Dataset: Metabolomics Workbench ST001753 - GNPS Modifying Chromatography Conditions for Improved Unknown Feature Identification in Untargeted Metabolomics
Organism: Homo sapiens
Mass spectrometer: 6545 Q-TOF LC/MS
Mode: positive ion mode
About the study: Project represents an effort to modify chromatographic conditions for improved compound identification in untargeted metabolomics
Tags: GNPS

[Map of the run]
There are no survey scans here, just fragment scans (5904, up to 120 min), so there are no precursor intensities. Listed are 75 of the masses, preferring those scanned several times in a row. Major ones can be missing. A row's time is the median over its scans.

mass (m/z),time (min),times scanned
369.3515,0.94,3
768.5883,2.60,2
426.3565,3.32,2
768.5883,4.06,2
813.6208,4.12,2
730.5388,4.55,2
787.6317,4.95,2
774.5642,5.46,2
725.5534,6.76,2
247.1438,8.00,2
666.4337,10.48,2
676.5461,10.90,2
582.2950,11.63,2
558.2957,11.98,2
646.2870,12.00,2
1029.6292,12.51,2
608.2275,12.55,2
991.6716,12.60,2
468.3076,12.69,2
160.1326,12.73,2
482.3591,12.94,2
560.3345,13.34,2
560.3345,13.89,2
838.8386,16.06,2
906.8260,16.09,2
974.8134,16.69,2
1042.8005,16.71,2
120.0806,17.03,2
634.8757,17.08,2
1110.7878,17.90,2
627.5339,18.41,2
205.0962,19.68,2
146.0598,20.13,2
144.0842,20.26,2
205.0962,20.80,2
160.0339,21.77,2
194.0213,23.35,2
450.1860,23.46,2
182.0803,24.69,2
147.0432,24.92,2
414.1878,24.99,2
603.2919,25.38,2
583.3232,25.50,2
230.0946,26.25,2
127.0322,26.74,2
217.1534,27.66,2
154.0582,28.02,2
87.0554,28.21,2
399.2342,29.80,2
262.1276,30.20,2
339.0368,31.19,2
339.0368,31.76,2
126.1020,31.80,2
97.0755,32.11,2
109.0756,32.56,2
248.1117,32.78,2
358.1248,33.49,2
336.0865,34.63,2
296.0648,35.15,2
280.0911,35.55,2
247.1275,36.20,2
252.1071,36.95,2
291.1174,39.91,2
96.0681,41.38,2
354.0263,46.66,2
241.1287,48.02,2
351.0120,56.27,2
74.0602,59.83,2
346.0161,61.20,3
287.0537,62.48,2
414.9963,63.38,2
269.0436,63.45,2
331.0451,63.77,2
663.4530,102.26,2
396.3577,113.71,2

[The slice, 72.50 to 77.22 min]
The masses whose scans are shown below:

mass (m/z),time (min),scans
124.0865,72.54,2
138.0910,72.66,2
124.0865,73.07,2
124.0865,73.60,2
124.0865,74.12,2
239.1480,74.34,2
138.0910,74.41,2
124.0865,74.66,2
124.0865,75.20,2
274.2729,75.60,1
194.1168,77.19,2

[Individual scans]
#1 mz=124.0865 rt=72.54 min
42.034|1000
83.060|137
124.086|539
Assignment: C6H10N3+; most likely C6H9N3 as [M+H]+. No structure assigned.
Candidates for C6H9N3 [M+H]+, with the chance of each:
  2,4,6-trimethyl-1,3,5-triazine, Cc1nc(C)nc(C)n1, p=6%
  3,3'-Iminobispropanenitrile, N#CCCNCCC#N, p=6%
  2,5-dimethylpyrimidin-4-amine, Cc1ncc(C)c(N)n1, p=3%
  none of these, p=85%
Assigned peaks:
  124.086 precursor
  83.060 C4H7N2+ (loss of C2H3N)
  42.034 C2H4N+ (loss of C4H6N2)

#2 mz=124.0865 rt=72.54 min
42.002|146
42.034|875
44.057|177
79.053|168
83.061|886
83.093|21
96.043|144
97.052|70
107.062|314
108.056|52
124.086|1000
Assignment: The ion is C6H10N3+.
Assigned peaks:
  124.086 precursor
  108.056 C5H6N3+ (loss of CH4)
  83.061 C4H7N2+ (loss of C2H3N)
  42.034 C2H4N+ (loss of C4H6N2)

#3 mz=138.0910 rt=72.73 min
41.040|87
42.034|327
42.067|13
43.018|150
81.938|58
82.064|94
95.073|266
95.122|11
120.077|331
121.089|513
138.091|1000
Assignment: The ion is C8H12NO+.
Candidates, with the chance of each:
  2,4,6-Trimethylpyridine 1-oxide, Cc1cc(C)[n+]([O-])c(C)c1 as [M+H]+, p=24%
  1-hydroxy-2,4,5-trimethylpyridin-1-ium, Cc1cc(C)[n+](O)cc1C as [M]+, p=13%
  1-hydroxy-2,3,6-trimethylpyridin-1-ium, Cc1ccc(C)[n+](O)c1C as [M]+, p=9%
  1-hydroxy-2,3,4-trimethylpyridin-1-ium, Cc1cc[n+](O)c(C)c1C as [M]+, p=7%
  2,3,5-trimethyl-1-oxidopyridin-1-ium, Cc1cc(C)c(C)[n+]([O-])c1 as [M+H]+, p=4%
  none of these, p=43%
Assigned peaks:
  138.091 precursor
  82.064 C5H8N+ (loss of C3H4O)
  43.018 C2H3O+ (loss of C6H9N)
  42.034 C2H4N+ (loss of C6H8O)
  41.040 C3H5+ (loss of C5H7NO)

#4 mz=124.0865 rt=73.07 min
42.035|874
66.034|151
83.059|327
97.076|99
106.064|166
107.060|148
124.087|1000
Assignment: The ion is C6H10N3+.
Assigned peaks:
  124.087 precursor
  107.060 C6H7N2+ (loss of NH3)
  97.076 C5H9N2+ (loss of HCN)
  83.059 C4H7N2+ (loss of C2H3N)
  66.034 C4H4N+ (loss of C2H6N2)
  42.035 C2H4N+ (loss of C4H6N2)

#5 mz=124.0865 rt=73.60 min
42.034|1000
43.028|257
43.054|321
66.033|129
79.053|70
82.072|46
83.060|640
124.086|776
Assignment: The ion is C6H10N3+.
Assigned peaks:
  124.086 precursor
  83.060 C4H7N2+ (loss of C2H3N)
  66.033 C4H4N+ (loss of C2H6N2)
  43.054 C3H7+ (loss of C3H3N3)
  42.034 C2H4N+ (loss of C4H6N2)

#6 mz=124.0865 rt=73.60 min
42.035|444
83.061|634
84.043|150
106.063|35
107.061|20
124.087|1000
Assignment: The ion is C6H10N3+. Likely class: Organonitrogen compounds.
Assigned peaks:
  124.087 precursor
  83.061 C4H7N2+ (loss of C2H3N)
  42.035 C2H4N+ (loss of C4H6N2)

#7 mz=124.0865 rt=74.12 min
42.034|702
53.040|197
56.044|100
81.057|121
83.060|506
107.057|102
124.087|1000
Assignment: The ion is C6H10N3+.
Assigned peaks:
  124.087 precursor
  83.060 C4H7N2+ (loss of C2H3N)
  53.040 C4H5+ (loss of C2H5N3)
  42.034 C2H4N+ (loss of C4H6N2)

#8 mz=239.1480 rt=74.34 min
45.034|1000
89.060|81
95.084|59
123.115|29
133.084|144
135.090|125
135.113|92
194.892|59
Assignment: C10H23O6+; most likely C10H22O6 as [M+H]+. No structure assigned.
Candidates for C10H22O6 [M+H]+, with the chance of each:
  pentaethylene glycol, OCCOCCOCCOCCOCCO, p=23%
  none of these, p=77%
Assigned peaks:
  95.084 C7H11+
  89.060 C4H9O2+
  45.034 C2H5O+

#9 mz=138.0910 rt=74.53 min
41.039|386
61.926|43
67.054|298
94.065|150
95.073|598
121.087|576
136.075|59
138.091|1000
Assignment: The ion is C8H12NO+.
Candidates for C8H12NO [M]+, with the chance of each:
  1-hydroxy-2,3,6-trimethylpyridin-1-ium, Cc1ccc(C)[n+](O)c1C, p=8%
  1-hydroxy-3,4,5-trimethylpyridin-1-ium, Cc1c[n+](O)cc(C)c1C, p=7%
  1-hydroxy-2,4,5-trimethylpyridin-1-ium, Cc1cc(C)[n+](O)cc1C, p=6%
  1-hydroxy-2,4,6-trimethylpyridin-1-ium, Cc1cc(C)[n+](O)c(C)c1, p=6%
  1-hydroxy-2,3,4-trimethylpyridin-1-ium, Cc1cc[n+](O)c(C)c1C, p=5%
  none of these, p=68%
Assigned peaks:
  138.091 precursor
  94.065 C6H8N+ (loss of C2H4O)
  67.054 C5H7+ (loss of C3H5NO)
  41.039 C3H5+ (loss of C5H7NO)

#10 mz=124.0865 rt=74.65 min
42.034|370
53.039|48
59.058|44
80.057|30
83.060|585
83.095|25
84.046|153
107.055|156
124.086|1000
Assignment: The ion is C6H10N3+.
Assigned peaks:
  124.086 precursor
  83.060 C4H7N2+ (loss of C2H3N)
  53.039 C4H5+ (loss of C2H5N3)
  42.034 C2H4N+ (loss of C4H6N2)

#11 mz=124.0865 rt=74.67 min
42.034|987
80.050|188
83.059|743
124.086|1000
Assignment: The ion is C6H10N3+.
Assigned peaks:
  124.086 precursor
  83.059 C4H7N2+ (loss of C2H3N)
  80.050 C5H6N+ (loss of CH4N2)
  42.034 C2H4N+ (loss of C4H6N2)

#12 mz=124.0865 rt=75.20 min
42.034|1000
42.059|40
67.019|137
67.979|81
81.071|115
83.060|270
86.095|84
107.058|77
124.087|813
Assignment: C6H10N3+; most likely C6H9N3 as [M+H]+. No structure assigned.
Candidates for C6H9N3 [M+H]+, with the chance of each:
  2,4,6-trimethyl-1,3,5-triazine, Cc1nc(C)nc(C)n1, p=11%
  Cyanomethine, Cc1cc(N)nc(C)n1, p=9%
  2,5-dimethylpyrimidin-4-amine, Cc1ncc(C)c(N)n1, p=3%
  none of these, p=77%
Assigned peaks:
  124.087 precursor
  83.060 C4H7N2+ (loss of C2H3N)
  42.034 C2H4N+ (loss of C4H6N2)

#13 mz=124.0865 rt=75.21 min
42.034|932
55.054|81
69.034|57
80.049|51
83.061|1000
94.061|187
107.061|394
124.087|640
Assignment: The ion is C6H10N3+.
Assigned peaks:
  124.087 precursor
  107.061 C6H7N2+ (loss of NH3)
  83.061 C4H7N2+ (loss of C2H3N)
  80.049 C5H6N+ (loss of CH4N2)
  55.054 C4H7+ (loss of C2H3N3)
  42.034 C2H4N+ (loss of C4H6N2)

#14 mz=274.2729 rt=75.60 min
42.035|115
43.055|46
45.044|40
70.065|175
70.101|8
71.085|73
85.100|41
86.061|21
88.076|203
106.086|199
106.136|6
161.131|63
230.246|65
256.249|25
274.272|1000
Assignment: The ion is C16H36NO2+. Likely class: Fatty Acyls.
Assigned peaks:
  274.272 precursor
  106.086 C4H12NO2+
  88.076 C4H10NO+
  86.061 C4H8NO+
  85.100 C6H13+
  71.085 C5H11+
  70.065 C4H8N+
  43.055 C3H7+
  42.035 C2H4N+

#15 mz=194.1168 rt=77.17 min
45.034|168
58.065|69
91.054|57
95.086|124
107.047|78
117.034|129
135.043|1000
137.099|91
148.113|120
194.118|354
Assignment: The ion is C11H16NO2+.
Candidates, with the chance of each:
  (4-carboxyphenyl)methyl-trimethylazanium, C[N+](C)(C)Cc1ccc(C(=O)O)cc1 as [M]+, p=35%
  pentyl pyridine-4-carboxylate, CCCCCOC(=O)c1ccncc1 as [M+H]+, p=4%
  none of these, p=61%
Assigned peaks:
  194.118 precursor
  148.113 C10H14N+ (loss of CH2O2)
  135.043 C8H7O2+ (loss of C3H9N)
  117.034 C8H5O+
  95.086 C7H11+ (loss of C4H5NO2)
  91.054 C7H7+
  58.065 C3H8N+
  45.034 C2H5O+

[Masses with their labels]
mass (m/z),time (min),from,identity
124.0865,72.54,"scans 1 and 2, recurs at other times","probably C6H9N3 [M+H]+ (perhaps background, or a peak's tail)"
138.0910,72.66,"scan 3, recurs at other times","C8H12NO+ (perhaps background, or a peak's tail)"
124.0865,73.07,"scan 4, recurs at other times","C6H10N3+ (perhaps background, or a peak's tail)"
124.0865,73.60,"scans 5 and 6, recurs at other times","C6H10N3+ (perhaps background, or a peak's tail)"
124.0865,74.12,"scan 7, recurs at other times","C6H10N3+ (perhaps background, or a peak's tail)"
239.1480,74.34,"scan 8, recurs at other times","probably C10H22O6 [M+H]+ (perhaps background, or a peak's tail)"
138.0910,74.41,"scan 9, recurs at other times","C8H12NO+ (perhaps background, or a peak's tail)"
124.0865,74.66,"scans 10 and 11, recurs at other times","C6H10N3+ (perhaps background, or a peak's tail)"
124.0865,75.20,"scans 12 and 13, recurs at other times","probably C6H9N3 [M+H]+ (perhaps background, or a peak's tail)"
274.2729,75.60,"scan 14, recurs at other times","C16H36NO2+ (perhaps background, or a peak's tail)"
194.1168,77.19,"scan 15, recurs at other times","C11H16NO2+ (perhaps background, or a peak's tail)"